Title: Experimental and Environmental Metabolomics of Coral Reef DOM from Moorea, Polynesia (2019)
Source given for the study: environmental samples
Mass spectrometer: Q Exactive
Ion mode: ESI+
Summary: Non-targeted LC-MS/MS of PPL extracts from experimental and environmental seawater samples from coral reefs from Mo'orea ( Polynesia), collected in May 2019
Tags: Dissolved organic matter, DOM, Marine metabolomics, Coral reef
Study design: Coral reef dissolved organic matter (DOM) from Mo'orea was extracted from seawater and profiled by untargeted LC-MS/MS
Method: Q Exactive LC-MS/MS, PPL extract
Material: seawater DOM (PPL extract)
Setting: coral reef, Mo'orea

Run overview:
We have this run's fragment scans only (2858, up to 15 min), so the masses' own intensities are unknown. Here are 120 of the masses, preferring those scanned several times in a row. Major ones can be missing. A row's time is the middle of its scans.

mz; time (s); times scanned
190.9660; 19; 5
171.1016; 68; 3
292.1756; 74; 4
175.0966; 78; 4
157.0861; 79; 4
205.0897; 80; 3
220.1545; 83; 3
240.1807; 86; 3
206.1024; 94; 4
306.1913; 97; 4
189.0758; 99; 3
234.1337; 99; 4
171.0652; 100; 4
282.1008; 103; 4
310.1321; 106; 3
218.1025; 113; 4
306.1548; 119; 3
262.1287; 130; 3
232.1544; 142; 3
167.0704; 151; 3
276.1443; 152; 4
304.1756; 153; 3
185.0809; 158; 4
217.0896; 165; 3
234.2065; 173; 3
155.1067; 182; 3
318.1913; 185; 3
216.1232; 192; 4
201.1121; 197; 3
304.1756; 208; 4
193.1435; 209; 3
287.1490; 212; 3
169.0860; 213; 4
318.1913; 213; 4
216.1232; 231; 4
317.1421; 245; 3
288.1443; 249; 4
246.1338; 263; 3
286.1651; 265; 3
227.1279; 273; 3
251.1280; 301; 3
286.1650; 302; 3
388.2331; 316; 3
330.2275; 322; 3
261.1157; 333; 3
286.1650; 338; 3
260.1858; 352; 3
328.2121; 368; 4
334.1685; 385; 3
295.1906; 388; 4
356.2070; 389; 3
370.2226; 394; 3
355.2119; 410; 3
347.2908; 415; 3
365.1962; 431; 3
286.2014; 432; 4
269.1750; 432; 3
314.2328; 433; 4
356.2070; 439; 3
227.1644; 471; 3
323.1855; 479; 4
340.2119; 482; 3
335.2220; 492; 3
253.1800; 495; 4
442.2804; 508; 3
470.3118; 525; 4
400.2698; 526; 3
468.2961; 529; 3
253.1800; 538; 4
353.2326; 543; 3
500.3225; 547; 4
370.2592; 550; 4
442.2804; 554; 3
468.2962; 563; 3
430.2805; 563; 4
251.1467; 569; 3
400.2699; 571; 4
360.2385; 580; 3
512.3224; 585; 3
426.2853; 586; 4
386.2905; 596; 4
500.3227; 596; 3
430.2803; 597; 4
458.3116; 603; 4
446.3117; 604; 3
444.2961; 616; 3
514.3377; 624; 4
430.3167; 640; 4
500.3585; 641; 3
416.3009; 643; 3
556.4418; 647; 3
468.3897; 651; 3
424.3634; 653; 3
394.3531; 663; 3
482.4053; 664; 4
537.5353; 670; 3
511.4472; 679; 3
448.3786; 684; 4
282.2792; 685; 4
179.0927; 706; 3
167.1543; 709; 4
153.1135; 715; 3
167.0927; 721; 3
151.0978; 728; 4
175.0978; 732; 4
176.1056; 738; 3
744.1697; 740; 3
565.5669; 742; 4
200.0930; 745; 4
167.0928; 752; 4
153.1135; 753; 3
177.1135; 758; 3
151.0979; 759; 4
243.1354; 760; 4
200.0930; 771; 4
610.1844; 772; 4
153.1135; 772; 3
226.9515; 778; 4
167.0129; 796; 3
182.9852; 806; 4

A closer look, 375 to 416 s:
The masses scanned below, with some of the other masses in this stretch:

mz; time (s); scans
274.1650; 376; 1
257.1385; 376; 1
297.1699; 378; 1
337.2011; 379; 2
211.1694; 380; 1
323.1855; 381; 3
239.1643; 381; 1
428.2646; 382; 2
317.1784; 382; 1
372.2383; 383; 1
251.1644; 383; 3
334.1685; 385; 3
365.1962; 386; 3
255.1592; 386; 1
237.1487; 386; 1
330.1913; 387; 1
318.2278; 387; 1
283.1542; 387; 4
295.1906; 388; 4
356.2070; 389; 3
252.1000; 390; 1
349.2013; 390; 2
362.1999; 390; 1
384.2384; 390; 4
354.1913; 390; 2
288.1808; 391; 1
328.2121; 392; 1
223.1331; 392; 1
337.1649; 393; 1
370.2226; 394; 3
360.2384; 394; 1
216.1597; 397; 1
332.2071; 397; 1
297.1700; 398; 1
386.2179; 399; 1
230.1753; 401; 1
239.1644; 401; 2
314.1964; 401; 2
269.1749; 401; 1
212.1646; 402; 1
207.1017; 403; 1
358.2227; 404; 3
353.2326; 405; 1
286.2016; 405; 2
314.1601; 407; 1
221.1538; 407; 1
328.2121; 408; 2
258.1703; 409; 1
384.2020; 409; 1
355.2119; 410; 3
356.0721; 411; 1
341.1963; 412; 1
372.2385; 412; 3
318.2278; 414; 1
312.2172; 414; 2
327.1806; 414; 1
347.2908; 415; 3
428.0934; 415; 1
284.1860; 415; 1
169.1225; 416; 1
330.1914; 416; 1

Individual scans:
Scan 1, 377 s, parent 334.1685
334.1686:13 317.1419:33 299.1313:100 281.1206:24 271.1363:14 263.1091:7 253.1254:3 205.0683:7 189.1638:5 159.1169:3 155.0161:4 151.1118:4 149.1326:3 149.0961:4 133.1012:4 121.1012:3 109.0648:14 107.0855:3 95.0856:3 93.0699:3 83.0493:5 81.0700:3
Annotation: Likely formula C15H24O5S ([M+NH4]+, ion C15H28NO5S+).
Peak formulas, by exact mass:
  m/z 334.1686 precursor
  m/z 317.1419 C15H25O5S+ loss of NH3
  m/z 299.1313 C15H23O4S+ loss of H2O + NH3
  m/z 281.1206 C15H21O3S+ loss of 2 H2O + NH3
  m/z 271.1363 C14H23O3S+ loss of CH5NO2
  m/z 205.0683 C12H13OS+
  m/z 189.1638 C14H21+
  m/z 109.0648 C7H9O+
  m/z 83.0493 C5H7O+

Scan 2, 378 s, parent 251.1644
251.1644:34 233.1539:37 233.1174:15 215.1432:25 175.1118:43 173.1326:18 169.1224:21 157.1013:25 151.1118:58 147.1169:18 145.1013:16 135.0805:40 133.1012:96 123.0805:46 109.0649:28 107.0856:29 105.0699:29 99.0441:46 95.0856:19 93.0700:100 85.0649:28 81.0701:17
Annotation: Ion formula C15H23O3+; adduct and structure open.
Peak formulas, by exact mass:
  m/z 251.1644 precursor
  m/z 233.1539 C15H21O2+ loss of H2O
  m/z 215.1432 C15H19O+ loss of 2 H2O
  m/z 175.1118 C12H15O+ loss of C3H8O2
  m/z 173.1326 C13H17+ loss of C2H6O3
  m/z 169.1224 C10H17O2+ loss of C5H6O
  m/z 157.1013 C12H13+
  m/z 151.1118 C10H15O+ loss of C5H8O2
  m/z 147.1169 C11H15+ loss of C4H8O3
  m/z 145.1013 C11H13+ loss of C4H10O3
  m/z 109.0649 C7H9O+ loss of C8H14O2
  m/z 107.0856 C8H11+ loss of C7H12O3
  m/z 105.0699 C8H9+ loss of C7H14O3
  m/z 99.0441 C5H7O2+ loss of C10H16O
  m/z 95.0856 C7H11+ loss of C8H12O3
  m/z 93.0700 C7H9+ loss of C8H14O3
  m/z 85.0649 C5H9O+ loss of C10H14O2
  m/z 81.0701 C6H9+ loss of C9H14O3

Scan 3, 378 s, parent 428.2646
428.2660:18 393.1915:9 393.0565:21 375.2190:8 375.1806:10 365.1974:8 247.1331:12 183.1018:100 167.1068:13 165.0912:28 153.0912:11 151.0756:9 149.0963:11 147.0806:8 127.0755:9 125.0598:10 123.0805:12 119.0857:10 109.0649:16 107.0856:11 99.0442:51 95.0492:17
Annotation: Likely formula C22H34O7 ([M+NH4]+, ion C22H38NO7+).
Peak formulas, by exact mass:
  m/z 428.2660 precursor
  m/z 365.1974 C20H29O6+
  m/z 183.1018 C10H15O3+
  m/z 167.1068 C10H15O2+
  m/z 151.0756 C9H11O2+
  m/z 147.0806 C10H11O+
  m/z 127.0755 C7H11O2+
  m/z 119.0857 C9H11+
  m/z 109.0649 C7H9O+
  m/z 107.0856 C8H11+
  m/z 99.0442 C5H7O2+
  m/z 95.0492 C6H7O+

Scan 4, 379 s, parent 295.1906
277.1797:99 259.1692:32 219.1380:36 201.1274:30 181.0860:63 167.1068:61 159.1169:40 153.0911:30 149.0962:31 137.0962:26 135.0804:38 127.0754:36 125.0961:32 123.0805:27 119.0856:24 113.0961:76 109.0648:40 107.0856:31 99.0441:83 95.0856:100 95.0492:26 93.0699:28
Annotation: Ion formula C17H27O4+; adduct and structure open.
Peak formulas, by exact mass:
  m/z 277.1797 C17H25O3+ loss of H2O
  m/z 259.1692 C17H23O2+ loss of 2 H2O
  m/z 219.1380 C14H19O2+ loss of C3H8O2
  m/z 201.1274 C14H17O+
  m/z 181.0860 C10H13O3+ loss of C7H14O
  m/z 167.1068 C10H15O2+ loss of C7H12O2
  m/z 159.1169 C12H15+ loss of C5H12O4
  m/z 137.0962 C9H13O+ loss of C8H14O3
  m/z 127.0754 C7H11O2+ loss of C10H16O2
  m/z 125.0961 C8H13O+ loss of C9H14O3
  m/z 119.0856 C9H11+ loss of C8H16O4
  m/z 113.0961 C7H13O+ loss of C10H14O3
  m/z 109.0648 C7H9O+ loss of C10H18O3
  m/z 107.0856 C8H11+ loss of C9H16O4
  m/z 99.0441 C5H7O2+ loss of C12H20O2
  m/z 95.0856 C7H11+
  m/z 95.0492 C6H7O+
  m/z 93.0699 C7H9+

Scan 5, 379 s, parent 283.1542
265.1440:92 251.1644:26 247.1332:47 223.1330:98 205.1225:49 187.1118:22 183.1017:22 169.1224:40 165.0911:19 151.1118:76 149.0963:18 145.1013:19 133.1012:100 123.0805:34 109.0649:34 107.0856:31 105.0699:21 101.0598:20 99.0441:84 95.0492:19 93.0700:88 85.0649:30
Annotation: Ion formula C15H23O5+; adduct and structure open.
Peak formulas, by exact mass:
  m/z 265.1440 C15H21O4+ loss of H2O
  m/z 247.1332 C15H19O3+ loss of 2 H2O
  m/z 223.1330 C13H19O3+ loss of C2H4O2
  m/z 205.1225 C13H17O2+ loss of C2H6O3
  m/z 187.1118 C13H15O+
  m/z 183.1017 C10H15O3+ loss of C5H8O2
  m/z 169.1224 C10H17O2+ loss of C5H6O3
  m/z 151.1118 C10H15O+ loss of C5H8O4
  m/z 145.1013 C11H13+ loss of C4H10O5
  m/z 109.0649 C7H9O+ loss of C8H14O4
  m/z 107.0856 C8H11+ loss of C7H12O5
  m/z 105.0699 C8H9+ loss of C7H14O5
  m/z 101.0598 C5H9O2+ loss of C10H14O3
  m/z 99.0441 C5H7O2+ loss of C10H16O3
  m/z 95.0492 C6H7O+ loss of C9H16O4
  m/z 93.0700 C7H9+ loss of C8H14O5
  m/z 85.0649 C5H9O+ loss of C10H14O4

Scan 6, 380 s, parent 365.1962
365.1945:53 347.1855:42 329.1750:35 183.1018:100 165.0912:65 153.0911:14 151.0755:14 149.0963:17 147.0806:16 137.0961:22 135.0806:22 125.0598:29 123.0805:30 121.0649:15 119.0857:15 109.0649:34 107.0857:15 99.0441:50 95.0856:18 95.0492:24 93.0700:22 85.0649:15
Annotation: Ion formula C20H29O6+; adduct and structure open.
Peak formulas, by exact mass:
  m/z 365.1945 precursor
  m/z 347.1855 C20H27O5+ loss of H2O
  m/z 329.1750 C20H25O4+ loss of 2 H2O
  m/z 183.1018 C10H15O3+ loss of C10H14O3
  m/z 151.0755 C9H11O2+
  m/z 147.0806 C10H11O+
  m/z 137.0961 C9H13O+
  m/z 121.0649 C8H9O+
  m/z 119.0857 C9H11+
  m/z 109.0649 C7H9O+
  m/z 107.0857 C8H11+
  m/z 99.0441 C5H7O2+
  m/z 95.0856 C7H11+
  m/z 95.0492 C6H7O+
  m/z 93.0700 C7H9+
  m/z 85.0649 C5H9O+

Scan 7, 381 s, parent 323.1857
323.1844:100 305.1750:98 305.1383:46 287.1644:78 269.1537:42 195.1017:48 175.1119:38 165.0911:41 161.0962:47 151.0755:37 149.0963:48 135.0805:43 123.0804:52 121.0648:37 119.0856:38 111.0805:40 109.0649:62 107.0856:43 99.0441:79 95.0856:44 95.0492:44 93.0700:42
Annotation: Ion formula C18H27O5+; adduct and structure open.
Peak formulas, by exact mass:
  m/z 323.1844 precursor
  m/z 305.1750 C18H25O4+ loss of H2O
  m/z 287.1644 C18H23O3+ loss of 2 H2O
  m/z 269.1537 C18H21O2+ loss of 3 H2O
  m/z 195.1017 C11H15O3+ loss of C7H12O2
  m/z 175.1119 C12H15O+ loss of C6H12O4
  m/z 161.0962 C11H13O+ loss of C7H14O4
  m/z 151.0755 C9H11O2+ loss of C9H16O3
  m/z 121.0648 C8H9O+
  m/z 119.0856 C9H11+
  m/z 111.0805 C7H11O+
  m/z 109.0649 C7H9O+
  m/z 107.0856 C8H11+
  m/z 99.0441 C5H7O2+
  m/z 95.0856 C7H11+
  m/z 95.0492 C6H7O+
  m/z 93.0700 C7H9+

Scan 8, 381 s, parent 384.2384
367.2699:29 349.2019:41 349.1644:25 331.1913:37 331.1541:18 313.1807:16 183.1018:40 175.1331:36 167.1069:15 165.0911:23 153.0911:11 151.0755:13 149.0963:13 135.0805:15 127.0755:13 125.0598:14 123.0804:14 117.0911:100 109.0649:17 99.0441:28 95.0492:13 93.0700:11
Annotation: Likely formula C20H30O6 ([M+NH4]+, ion C20H34NO6+).
Peak formulas, by exact mass:
  m/z 349.2019 C20H29O5+ loss of H2O + NH3
  m/z 331.1913 C20H27O4+ loss of 2 H2O + NH3
  m/z 313.1807 C20H25O3+
  m/z 183.1018 C10H15O3+
  m/z 175.1331 C9H19O3+
  m/z 167.1069 C10H15O2+
  m/z 151.0755 C9H11O2+
  m/z 127.0755 C7H11O2+
  m/z 117.0911 C6H13O2+
  m/z 109.0649 C7H9O+
  m/z 99.0441 C5H7O2+
  m/z 95.0492 C6H7O+
  m/z 93.0700 C7H9+

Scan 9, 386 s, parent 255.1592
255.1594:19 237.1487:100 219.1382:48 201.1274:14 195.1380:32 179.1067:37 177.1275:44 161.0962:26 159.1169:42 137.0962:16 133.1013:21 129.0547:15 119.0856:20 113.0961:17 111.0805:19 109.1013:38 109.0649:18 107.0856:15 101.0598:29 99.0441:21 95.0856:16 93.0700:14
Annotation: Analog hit: 7-methylidene-10-oxo-4-propan-2-ylundec-5-enoic acid | C=C(C=CC(CCC(=O)O)C(C)C)CCC(C)=O | [M+H]+ | delta +1.9793 | +O -CH2. Ion C14H23O4+, neutral C14H22O4. The formula is firmer than the structure.
Peak formulas, by exact mass:
  m/z 255.1594 precursor
  m/z 237.1487 C14H21O3+ loss of H2O
  m/z 219.1382 C14H19O2+ loss of 2 H2O
  m/z 201.1274 C14H17O+ loss of 3 H2O
  m/z 195.1380 C12H19O2+ loss of C2H4O2
  m/z 179.1067 C11H15O2+ loss of C3H8O2
  m/z 177.1275 C12H17O+ loss of C2H6O3
  m/z 161.0962 C11H13O+
  m/z 159.1169 C12H15+
  m/z 137.0962 C9H13O+ loss of C5H10O3
  m/z 129.0547 C6H9O3+ loss of C8H14O
  m/z 119.0856 C9H11+ loss of C5H12O4
  m/z 111.0805 C7H11O+ loss of C7H12O3
  m/z 109.1013 C8H13+ loss of C6H10O4
  m/z 109.0649 C7H9O+ loss of C7H14O3
  m/z 107.0856 C8H11+ loss of C6H12O4
  m/z 101.0598 C5H9O2+ loss of C9H14O2
  m/z 99.0441 C5H7O2+ loss of C9H16O2
  m/z 95.0856 C7H11+ loss of C7H12O4
  m/z 93.0700 C7H9+ loss of C7H14O4

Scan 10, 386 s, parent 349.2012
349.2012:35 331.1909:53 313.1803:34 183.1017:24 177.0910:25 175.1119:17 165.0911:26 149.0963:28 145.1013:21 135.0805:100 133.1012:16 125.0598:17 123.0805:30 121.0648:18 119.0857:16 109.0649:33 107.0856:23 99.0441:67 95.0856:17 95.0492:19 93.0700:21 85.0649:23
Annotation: Ion formula C20H29O5+; adduct and structure open.
Peak formulas, by exact mass:
  m/z 349.2012 precursor
  m/z 331.1909 C20H27O4+ loss of H2O
  m/z 313.1803 C20H25O3+ loss of 2 H2O
  m/z 183.1017 C10H15O3+ loss of C10H14O2
  m/z 177.0910 C11H13O2+ loss of C9H16O3
  m/z 175.1119 C12H15O+ loss of C8H14O4
  m/z 145.1013 C11H13+
  m/z 121.0648 C8H9O+
  m/z 119.0857 C9H11+
  m/z 109.0649 C7H9O+
  m/z 107.0856 C8H11+
  m/z 99.0441 C5H7O2+
  m/z 95.0856 C7H11+
  m/z 95.0492 C6H7O+
  m/z 93.0700 C7H9+
  m/z 85.0649 C5H9O+

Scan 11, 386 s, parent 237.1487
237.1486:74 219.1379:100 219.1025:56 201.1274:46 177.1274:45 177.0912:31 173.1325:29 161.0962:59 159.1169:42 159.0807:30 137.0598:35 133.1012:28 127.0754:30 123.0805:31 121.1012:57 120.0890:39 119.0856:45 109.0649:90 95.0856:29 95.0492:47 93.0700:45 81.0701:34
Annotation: Appears at about the same time as scan 9, and the two masses fit one molecule, C14H22O4, as [M+H]+ there and [M+H-H2O]+ here. The ion is then C14H21O3+.
Peak formulas, by exact mass:
  m/z 237.1486 precursor
  m/z 219.1379 C14H19O2+ loss of H2O
  m/z 201.1274 C14H17O+ loss of 2 H2O
  m/z 177.1274 C12H17O+ loss of C2H4O2
  m/z 177.0912 C11H13O2+ loss of C3H8O
  m/z 173.1325 C13H17+ loss of CH2O2 + H2O
  m/z 161.0962 C11H13O+ loss of C3H8O2
  m/z 159.1169 C12H15+ loss of C2H6O3
  m/z 159.0807 C11H11O+
  m/z 137.0598 C8H9O2+ loss of C6H12O
  m/z 127.0754 C7H11O2+ loss of C7H10O
  m/z 119.0856 C9H11+ loss of C5H10O3
  m/z 109.0649 C7H9O+ loss of C7H12O2
  m/z 95.0856 C7H11+ loss of C7H10O3
  m/z 95.0492 C6H7O+ loss of C8H14O2
  m/z 93.0700 C7H9+ loss of C7H12O3
  m/z 81.0701 C6H9+ loss of C8H12O3

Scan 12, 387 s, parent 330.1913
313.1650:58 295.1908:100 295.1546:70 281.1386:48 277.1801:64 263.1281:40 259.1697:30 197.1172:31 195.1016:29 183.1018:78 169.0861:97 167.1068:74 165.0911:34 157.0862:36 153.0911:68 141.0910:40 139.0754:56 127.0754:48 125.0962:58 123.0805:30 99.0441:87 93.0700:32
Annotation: Likely formula C16H24O6 ([M+NH4]+, ion C16H28NO6+).
Peak formulas, by exact mass:
  m/z 313.1650 C16H25O6+ loss of NH3
  m/z 295.1546 C16H23O5+ loss of H2O + NH3
  m/z 281.1386 C15H21O5+
  m/z 263.1281 C15H19O4+
  m/z 197.1172 C11H17O3+ loss of C5H11NO3
  m/z 195.1016 C11H15O3+ loss of C5H13NO3
  m/z 183.1018 C10H15O3+ loss of C6H13NO3
  m/z 169.0861 C9H13O3+ loss of C7H15NO3
  m/z 167.1068 C10H15O2+ loss of C6H13NO4
  m/z 157.0862 C8H13O3+ loss of C8H15NO3
  m/z 141.0910 C8H13O2+ loss of C8H15NO4
  m/z 127.0754 C7H11O2+
  m/z 125.0962 C8H13O+
  m/z 99.0441 C5H7O2+
  m/z 93.0700 C7H9+

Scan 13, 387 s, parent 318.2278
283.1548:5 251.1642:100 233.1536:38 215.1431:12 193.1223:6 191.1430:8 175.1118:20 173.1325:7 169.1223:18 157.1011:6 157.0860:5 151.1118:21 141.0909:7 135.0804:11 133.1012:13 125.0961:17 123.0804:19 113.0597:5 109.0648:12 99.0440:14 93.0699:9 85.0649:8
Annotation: Likely formula C16H28O5 ([M+NH4]+, ion C16H32NO5+).
Peak formulas, by exact mass:
  m/z 251.1642 C15H23O3+
  m/z 233.1536 C15H21O2+
  m/z 215.1431 C15H19O+
  m/z 191.1430 C13H19O+
  m/z 173.1325 C13H17+
  m/z 169.1223 C10H17O2+ loss of C6H15NO3
  m/z 157.1011 C12H13+
  m/z 157.0860 C8H13O3+ loss of C8H19NO2
  m/z 151.1118 C10H15O+
  m/z 141.0909 C8H13O2+ loss of C8H19NO3
  m/z 125.0961 C8H13O+ loss of C8H19NO4
  m/z 113.0597 C6H9O2+
  m/z 109.0648 C7H9O+
  m/z 99.0440 C5H7O2+
  m/z 93.0699 C7H9+
  m/z 85.0649 C5H9O+

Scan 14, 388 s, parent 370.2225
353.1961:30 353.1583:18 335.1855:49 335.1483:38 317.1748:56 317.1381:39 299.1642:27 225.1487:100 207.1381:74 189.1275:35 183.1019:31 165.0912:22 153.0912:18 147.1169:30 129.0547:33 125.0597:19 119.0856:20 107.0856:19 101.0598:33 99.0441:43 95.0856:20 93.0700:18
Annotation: Likely formula C19H28O6 ([M+NH4]+, ion C19H32NO6+).
Peak formulas, by exact mass:
  m/z 353.1961 C19H29O6+ loss of NH3
  m/z 335.1855 C19H27O5+ loss of H2O + NH3
  m/z 317.1748 C19H25O4+ loss of 2 H2O + NH3
  m/z 299.1642 C19H23O3+
  m/z 225.1487 C13H21O3+ loss of C6H11NO3
  m/z 207.1381 C13H19O2+ loss of C6H13NO4
  m/z 189.1275 C13H17O+ loss of C6H15NO5
  m/z 183.1019 C10H15O3+ loss of C9H17NO3
  m/z 147.1169 C11H15+
  m/z 129.0547 C6H9O3+
  m/z 119.0856 C9H11+
  m/z 107.0856 C8H11+
  m/z 101.0598 C5H9O2+
  m/z 99.0441 C5H7O2+
  m/z 95.0856 C7H11+
  m/z 93.0700 C7H9+

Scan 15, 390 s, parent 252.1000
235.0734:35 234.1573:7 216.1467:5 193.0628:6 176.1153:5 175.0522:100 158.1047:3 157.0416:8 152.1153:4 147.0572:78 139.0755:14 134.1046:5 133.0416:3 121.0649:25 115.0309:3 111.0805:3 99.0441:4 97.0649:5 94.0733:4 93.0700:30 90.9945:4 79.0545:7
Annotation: Likely formula C10H15ClO4 ([M+NH4]+, ion C10H19ClNO4+).
Peak formulas, by exact mass:
  m/z 235.0734 C10H16ClO4+ loss of NH3
  m/z 193.0628 C8H14ClO3+ loss of C2H5NO
  m/z 175.0522 C8H12ClO2+ loss of C2H7NO2
  m/z 157.0416 C8H10ClO+
  m/z 147.0572 C7H12ClO+ loss of C3H7NO3
  m/z 121.0649 C8H9O+
  m/z 97.0649 C6H9O+ loss of C4H10ClNO3
  m/z 93.0700 C7H9+
  m/z 90.9945 C3H4ClO+ loss of C7H15NO3
  m/z 79.0545 C6H7+

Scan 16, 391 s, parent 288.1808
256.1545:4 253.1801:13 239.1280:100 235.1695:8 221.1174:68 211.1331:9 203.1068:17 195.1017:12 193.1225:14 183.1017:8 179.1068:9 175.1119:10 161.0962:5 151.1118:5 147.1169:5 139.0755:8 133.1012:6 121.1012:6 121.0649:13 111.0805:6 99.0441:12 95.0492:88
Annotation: Ion formula C14H26NO5+; adduct and structure open.
Peak formulas, by exact mass:
  m/z 256.1545 C13H22NO4+ loss of CH4O
  m/z 239.1280 C13H19O4+
  m/z 221.1174 C13H17O3+
  m/z 211.1331 C12H19O3+ loss of C2H7NO2
  m/z 203.1068 C13H15O2+
  m/z 195.1017 C11H15O3+
  m/z 193.1225 C12H17O2+
  m/z 183.1017 C10H15O3+ loss of C4H11NO2
  m/z 179.1068 C11H15O2+
  m/z 175.1119 C12H15O+
  m/z 161.0962 C11H13O+
  m/z 151.1118 C10H15O+ loss of C4H11NO4
  m/z 147.1169 C11H15+
  m/z 121.0649 C8H9O+
  m/z 111.0805 C7H11O+ loss of C7H15NO4
  m/z 99.0441 C5H7O2+ loss of C9H19NO3
  m/z 95.0492 C6H7O+ loss of C8H19NO4

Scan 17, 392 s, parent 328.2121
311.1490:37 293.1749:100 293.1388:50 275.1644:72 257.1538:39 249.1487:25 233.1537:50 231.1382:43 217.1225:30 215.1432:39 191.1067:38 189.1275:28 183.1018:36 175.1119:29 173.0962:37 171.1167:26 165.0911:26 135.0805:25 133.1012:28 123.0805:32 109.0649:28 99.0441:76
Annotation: Likely formula C17H26O5 ([M+NH4]+, ion C17H30NO5+).
Peak formulas, by exact mass:
  m/z 293.1749 C17H25O4+ loss of H2O + NH3
  m/z 275.1644 C17H23O3+ loss of 2 H2O + NH3
  m/z 257.1538 C17H21O2+
  m/z 249.1487 C15H21O3+
  m/z 233.1537 C15H21O2+
  m/z 231.1382 C15H19O2+
  m/z 217.1225 C14H17O2+
  m/z 215.1432 C15H19O+
  m/z 183.1018 C10H15O3+ loss of C7H15NO2
  m/z 175.1119 C12H15O+
  m/z 173.0962 C12H13O+
  m/z 171.1167 C13H15+
  m/z 109.0649 C7H9O+
  m/z 99.0441 C5H7O2+

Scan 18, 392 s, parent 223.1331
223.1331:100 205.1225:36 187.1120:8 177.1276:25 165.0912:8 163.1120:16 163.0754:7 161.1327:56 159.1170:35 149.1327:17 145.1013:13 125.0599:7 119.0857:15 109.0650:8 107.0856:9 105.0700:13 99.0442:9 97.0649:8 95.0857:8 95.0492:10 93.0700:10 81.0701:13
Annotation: Ion formula C13H19O3+; adduct and structure open.
Peak formulas, by exact mass:
  m/z 223.1331 precursor
  m/z 205.1225 C13H17O2+ loss of H2O
  m/z 187.1120 C13H15O+ loss of 2 H2O
  m/z 177.1276 C12H17O+ loss of CH2O2
  m/z 163.1120 C11H15O+ loss of C2H4O2
  m/z 163.0754 C10H11O2+ loss of C3H8O
  m/z 161.1327 C12H17+ loss of CH2O3
  m/z 159.1170 C12H15+ loss of CH2O2 + H2O
  m/z 149.1327 C11H17+ loss of C2H2O3
  m/z 145.1013 C11H13+ loss of C2H6O3
  m/z 119.0857 C9H11+ loss of C4H8O3
  m/z 109.0650 C7H9O+ loss of C6H10O2
  m/z 107.0856 C8H11+ loss of C5H8O3
  m/z 105.0700 C8H9+ loss of C5H10O3
  m/z 99.0442 C5H7O2+ loss of C8H12O
  m/z 97.0649 C6H9O+ loss of C7H10O2
  m/z 95.0857 C7H11+ loss of C6H8O3
  m/z 95.0492 C6H7O+ loss of C7H12O2
  m/z 93.0700 C7H9+ loss of C6H10O3
  m/z 81.0701 C6H9+ loss of C7H10O3

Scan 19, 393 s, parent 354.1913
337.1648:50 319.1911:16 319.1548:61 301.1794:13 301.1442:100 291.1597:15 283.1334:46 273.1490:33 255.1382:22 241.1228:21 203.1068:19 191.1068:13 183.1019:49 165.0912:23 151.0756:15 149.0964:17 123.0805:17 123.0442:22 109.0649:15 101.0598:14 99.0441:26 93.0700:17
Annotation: Likely formula C18H24O6 ([M+NH4]+, ion C18H28NO6+).
Peak formulas, by exact mass:
  m/z 337.1648 C18H25O6+ loss of NH3
  m/z 319.1548 C18H23O5+ loss of H2O + NH3
  m/z 301.1442 C18H21O4+ loss of 2 H2O + NH3
  m/z 291.1597 C17H23O4+ loss of CH5NO2
  m/z 283.1334 C18H19O3+
  m/z 273.1490 C17H21O3+
  m/z 255.1382 C17H19O2+
  m/z 241.1228 C16H17O2+
  m/z 203.1068 C13H15O2+ loss of C5H13NO4
  m/z 191.1068 C12H15O2+ loss of C6H13NO4
  m/z 183.1019 C10H15O3+ loss of C8H13NO3
  m/z 151.0756 C9H11O2+
  m/z 123.0442 C7H7O2+
  m/z 109.0649 C7H9O+
  m/z 101.0598 C5H9O2+
  m/z 99.0441 C5H7O2+
  m/z 93.0700 C7H9+

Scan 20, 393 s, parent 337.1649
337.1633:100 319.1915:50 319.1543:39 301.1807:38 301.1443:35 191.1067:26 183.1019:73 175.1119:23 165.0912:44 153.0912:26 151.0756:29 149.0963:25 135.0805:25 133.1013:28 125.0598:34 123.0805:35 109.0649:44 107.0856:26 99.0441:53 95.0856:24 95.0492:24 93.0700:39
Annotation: Elutes with scan 19, and together they fit one molecule, C18H24O6, as [M+NH4]+ there and [M+H]+ here. The ion is then C18H25O6+.
Peak formulas, by exact mass:
  m/z 337.1633 precursor
  m/z 319.1543 C18H23O5+ loss of H2O
  m/z 301.1443 C18H21O4+ loss of 2 H2O
  m/z 191.1067 C12H15O2+ loss of C6H10O4
  m/z 183.1019 C10H15O3+ loss of C8H10O3
  m/z 175.1119 C12H15O+ loss of C6H10O5
  m/z 151.0756 C9H11O2+ loss of C9H14O4
  m/z 109.0649 C7H9O+
  m/z 107.0856 C8H11+
  m/z 99.0441 C5H7O2+
  m/z 95.0856 C7H11+
  m/z 95.0492 C6H7O+
  m/z 93.0700 C7H9+

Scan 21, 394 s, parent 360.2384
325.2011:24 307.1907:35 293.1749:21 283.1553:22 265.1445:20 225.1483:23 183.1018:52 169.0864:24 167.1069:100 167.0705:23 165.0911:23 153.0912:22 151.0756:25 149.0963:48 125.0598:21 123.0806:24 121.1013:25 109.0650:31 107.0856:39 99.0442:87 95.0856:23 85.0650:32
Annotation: Ion formula C18H34NO6+; adduct and structure open.
Peak formulas, by exact mass:
  m/z 325.2011 C18H29O5+ loss of H2O + NH3
  m/z 307.1907 C18H27O4+ loss of 2 H2O + NH3
  m/z 293.1749 C17H25O4+
  m/z 283.1553 C15H23O5+
  m/z 265.1445 C15H21O4+
  m/z 225.1483 C13H21O3+ loss of C5H13NO3
  m/z 183.1018 C10H15O3+ loss of C8H19NO3
  m/z 169.0864 C9H13O3+ loss of C9H21NO3
  m/z 167.1069 C10H15O2+ loss of C8H19NO4
  m/z 167.0705 C9H11O3+
  m/z 151.0756 C9H11O2+
  m/z 109.0650 C7H9O+
  m/z 107.0856 C8H11+
  m/z 99.0442 C5H7O2+
  m/z 95.0856 C7H11+
  m/z 85.0650 C5H9O+

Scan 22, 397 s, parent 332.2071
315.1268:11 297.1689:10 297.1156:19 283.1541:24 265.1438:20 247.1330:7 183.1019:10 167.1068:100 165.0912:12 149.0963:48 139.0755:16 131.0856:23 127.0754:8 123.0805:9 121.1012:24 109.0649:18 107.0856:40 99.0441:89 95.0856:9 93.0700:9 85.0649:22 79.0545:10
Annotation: Likely formula C16H26O6 ([M+NH4]+, ion C16H30NO6+).
Peak formulas, by exact mass:
  m/z 283.1541 C15H23O5+
  m/z 265.1438 C15H21O4+
  m/z 247.1330 C15H19O3+
  m/z 183.1019 C10H15O3+ loss of C6H15NO3
  m/z 167.1068 C10H15O2+ loss of C6H15NO4
  m/z 131.0856 C10H11+
  m/z 127.0754 C7H11O2+
  m/z 109.0649 C7H9O+
  m/z 107.0856 C8H11+
  m/z 99.0441 C5H7O2+
  m/z 95.0856 C7H11+
  m/z 93.0700 C7H9+
  m/z 85.0649 C5H9O+
  m/z 79.0545 C6H7+

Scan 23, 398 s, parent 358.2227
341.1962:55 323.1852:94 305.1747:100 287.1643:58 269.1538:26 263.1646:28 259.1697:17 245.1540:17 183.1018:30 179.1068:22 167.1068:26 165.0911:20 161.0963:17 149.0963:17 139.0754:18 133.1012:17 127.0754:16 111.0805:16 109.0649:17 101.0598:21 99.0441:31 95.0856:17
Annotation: Likely formula C18H28O6 ([M+NH4]+, ion C18H32NO6+).
Peak formulas, by exact mass:
  m/z 341.1962 C18H29O6+ loss of NH3
  m/z 323.1852 C18H27O5+ loss of H2O + NH3
  m/z 305.1747 C18H25O4+ loss of 2 H2O + NH3
  m/z 287.1643 C18H23O3+
  m/z 269.1538 C18H21O2+
  m/z 263.1646 C16H23O3+
  m/z 259.1697 C17H23O2+
  m/z 245.1540 C16H21O2+
  m/z 183.1018 C10H15O3+ loss of C8H17NO3
  m/z 179.1068 C11H15O2+ loss of C7H17NO4
  m/z 167.1068 C10H15O2+ loss of C8H17NO4
  m/z 161.0963 C11H13O+
  m/z 127.0754 C7H11O2+
  m/z 111.0805 C7H11O+
  m/z 109.0649 C7H9O+
  m/z 101.0598 C5H9O2+
  m/z 99.0441 C5H7O2+
  m/z 95.0856 C7H11+

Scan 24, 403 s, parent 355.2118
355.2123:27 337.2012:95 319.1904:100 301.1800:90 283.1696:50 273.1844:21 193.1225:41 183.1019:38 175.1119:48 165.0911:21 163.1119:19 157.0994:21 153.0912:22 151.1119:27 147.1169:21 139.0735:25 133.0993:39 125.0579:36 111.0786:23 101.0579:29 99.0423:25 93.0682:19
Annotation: Ion formula C19H31O6+; adduct and structure open.
Peak formulas, by exact mass:
  m/z 355.2123 precursor
  m/z 337.2012 C19H29O5+ loss of H2O
  m/z 319.1904 C19H27O4+ loss of 2 H2O
  m/z 301.1800 C19H25O3+ loss of 3 H2O
  m/z 283.1696 C19H23O2+
  m/z 273.1844 C18H25O2+
  m/z 193.1225 C12H17O2+ loss of C7H14O4
  m/z 183.1019 C10H15O3+ loss of C9H16O3
  m/z 175.1119 C12H15O+ loss of C7H16O5
  m/z 163.1119 C11H15O+ loss of C8H16O5
  m/z 151.1119 C10H15O+
  m/z 147.1169 C11H15+

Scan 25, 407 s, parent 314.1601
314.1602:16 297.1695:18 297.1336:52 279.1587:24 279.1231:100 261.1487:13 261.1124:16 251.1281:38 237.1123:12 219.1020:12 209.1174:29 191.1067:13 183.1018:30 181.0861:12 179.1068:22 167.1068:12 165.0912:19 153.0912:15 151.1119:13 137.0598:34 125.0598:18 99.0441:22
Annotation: Likely formula C15H20O6 ([M+NH4]+, ion C15H24NO6+).
Peak formulas, by exact mass:
  m/z 314.1602 precursor
  m/z 297.1336 C15H21O6+ loss of NH3
  m/z 279.1231 C15H19O5+ loss of H2O + NH3
  m/z 261.1124 C15H17O4+ loss of 2 H2O + NH3
  m/z 251.1281 C14H19O4+ loss of CH5NO2
  m/z 237.1123 C13H17O4+ loss of C2H7NO2
  m/z 219.1020 C13H15O3+
  m/z 209.1174 C12H17O3+ loss of C3H7NO3
  m/z 191.1067 C12H15O2+ loss of C3H9NO4
  m/z 183.1018 C10H15O3+ loss of C5H9NO3
  m/z 181.0861 C10H13O3+ loss of C5H11NO3
  m/z 179.1068 C11H15O2+ loss of C4H9NO4
  m/z 167.1068 C10H15O2+ loss of C5H9NO4
  m/z 151.1119 C10H15O+ loss of C5H9NO5
  m/z 137.0598 C8H9O2+ loss of C7H15NO4
  m/z 99.0441 C5H7O2+

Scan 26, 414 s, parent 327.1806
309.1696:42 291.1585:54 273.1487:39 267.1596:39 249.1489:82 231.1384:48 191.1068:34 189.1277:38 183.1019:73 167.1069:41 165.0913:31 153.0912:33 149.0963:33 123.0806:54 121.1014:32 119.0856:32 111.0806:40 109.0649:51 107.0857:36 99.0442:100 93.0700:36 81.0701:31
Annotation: Ion formula C17H27O6+; adduct and structure open.
Peak formulas, by exact mass:
  m/z 309.1696 C17H25O5+ loss of H2O
  m/z 291.1585 C17H23O4+ loss of 2 H2O
  m/z 273.1487 C17H21O3+ loss of 3 H2O
  m/z 267.1596 C15H23O4+ loss of C2H4O2
  m/z 249.1489 C15H21O3+ loss of C2H6O3
  m/z 231.1384 C15H19O2+
  m/z 191.1068 C12H15O2+ loss of C5H12O4
  m/z 189.1277 C13H17O+ loss of C4H10O5
  m/z 183.1019 C10H15O3+ loss of C7H12O3
  m/z 167.1069 C10H15O2+ loss of C7H12O4
  m/z 119.0856 C9H11+
  m/z 111.0806 C7H11O+
  m/z 109.0649 C7H9O+
  m/z 107.0857 C8H11+
  m/z 99.0442 C5H7O2+
  m/z 93.0700 C7H9+
  m/z 81.0701 C6H9+

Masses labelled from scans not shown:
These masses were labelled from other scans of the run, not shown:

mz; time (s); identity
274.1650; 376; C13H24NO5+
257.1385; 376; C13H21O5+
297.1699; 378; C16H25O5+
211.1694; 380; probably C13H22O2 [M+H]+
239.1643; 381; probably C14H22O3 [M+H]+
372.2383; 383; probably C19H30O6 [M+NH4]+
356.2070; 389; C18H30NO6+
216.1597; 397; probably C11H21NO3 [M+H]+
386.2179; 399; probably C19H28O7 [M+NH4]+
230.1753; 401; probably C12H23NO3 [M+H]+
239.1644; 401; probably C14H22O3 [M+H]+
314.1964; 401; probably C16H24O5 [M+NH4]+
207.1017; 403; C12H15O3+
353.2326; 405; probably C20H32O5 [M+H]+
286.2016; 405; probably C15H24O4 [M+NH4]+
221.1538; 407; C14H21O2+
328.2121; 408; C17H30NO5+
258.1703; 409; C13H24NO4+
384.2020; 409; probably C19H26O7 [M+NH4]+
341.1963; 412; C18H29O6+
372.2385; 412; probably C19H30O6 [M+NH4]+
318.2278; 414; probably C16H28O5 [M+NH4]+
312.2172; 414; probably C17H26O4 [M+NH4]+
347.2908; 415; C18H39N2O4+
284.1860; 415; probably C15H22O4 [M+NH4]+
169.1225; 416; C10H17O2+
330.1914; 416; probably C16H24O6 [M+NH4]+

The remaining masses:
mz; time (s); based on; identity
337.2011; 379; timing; probably [M+H-H2O]+ of the molecule that gives 372.2383 (C19H30O6)
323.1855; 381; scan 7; C18H27O5+
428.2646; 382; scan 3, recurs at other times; probably C22H34O7 [M+NH4]+ (perhaps background, or a peak's tail)
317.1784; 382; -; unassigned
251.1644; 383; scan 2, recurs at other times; C15H23O3+ (perhaps background, or a peak's tail)
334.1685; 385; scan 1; probably C15H24O5S [M+NH4]+
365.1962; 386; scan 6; C20H29O6+
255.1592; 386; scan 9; probably C14H22O4 [M+H]+
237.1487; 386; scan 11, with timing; probably [M+H-H2O]+ of the molecule that gives 255.1592 (C14H22O4)
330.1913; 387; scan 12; probably C16H24O6 [M+NH4]+
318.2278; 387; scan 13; probably C16H28O5 [M+NH4]+
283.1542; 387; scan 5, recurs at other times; C15H23O5+ (perhaps background, or a peak's tail)
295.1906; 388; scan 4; C17H27O4+
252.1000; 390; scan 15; probably C10H15ClO4 [M+NH4]+
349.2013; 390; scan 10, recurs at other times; C20H29O5+ (perhaps background, or a peak's tail)
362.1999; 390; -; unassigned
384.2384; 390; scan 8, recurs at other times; probably C20H30O6 [M+NH4]+ (perhaps background, or a peak's tail)
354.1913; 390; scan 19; probably C18H24O6 [M+NH4]+
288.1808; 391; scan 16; C14H26NO5+
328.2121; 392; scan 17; probably C17H26O5 [M+NH4]+
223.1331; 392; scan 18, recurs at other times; C13H19O3+ (perhaps background, or a peak's tail)
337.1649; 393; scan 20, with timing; probably [M+H]+ of the molecule that gives 354.1913 (C18H24O6)
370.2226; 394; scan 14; probably C19H28O6 [M+NH4]+
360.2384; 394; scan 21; C18H34NO6+
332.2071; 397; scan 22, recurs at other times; probably C16H26O6 [M+NH4]+ (perhaps background, or a peak's tail)
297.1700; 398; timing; probably [M+H]+ of the molecule that gives 314.1964 (C16H24O5)
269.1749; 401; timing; probably [M+H]+ of the molecule that gives 286.2016 (C15H24O4)
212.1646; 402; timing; probably [M+H-H2O]+ of the molecule that gives 230.1753 (C12H23NO3)
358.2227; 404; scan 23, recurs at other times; probably C18H28O6 [M+NH4]+ (perhaps background, or a peak's tail)
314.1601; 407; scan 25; probably C15H20O6 [M+NH4]+
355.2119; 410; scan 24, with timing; probably [M+H]+ of the molecule that gives 372.2385 (C19H30O6)
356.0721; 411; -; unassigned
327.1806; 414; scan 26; C17H27O6+
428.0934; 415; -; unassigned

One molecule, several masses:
- At 383 s, 2 masses probably come from one molecule, C19H30O6: 372.2383 [M+NH4]+ and 337.2011 [M+H-H2O]+.
- At 386 s, 2 masses probably come from one molecule, C14H22O4: 255.1592 [M+H]+ and 237.1487 [M+H-H2O]+.
- At 390 s, 2 masses probably come from one molecule, C18H24O6: 354.1913 [M+NH4]+ and 337.1649 [M+H]+.
- At 401 s, 2 masses probably come from one molecule, C12H23NO3: 230.1753 [M+H]+ and 212.1646 [M+H-H2O]+.
- At 401 s, 2 masses probably come from one molecule, C16H24O5: 314.1964 [M+NH4]+ and 297.1700 [M+H]+.
- At 405 s, 2 masses probably come from one molecule, C15H24O4: 286.2016 [M+NH4]+ and 269.1749 [M+H]+.
- At 412 s, 2 masses probably come from one molecule, C19H30O6: 372.2385 [M+NH4]+ and 355.2119 [M+H]+.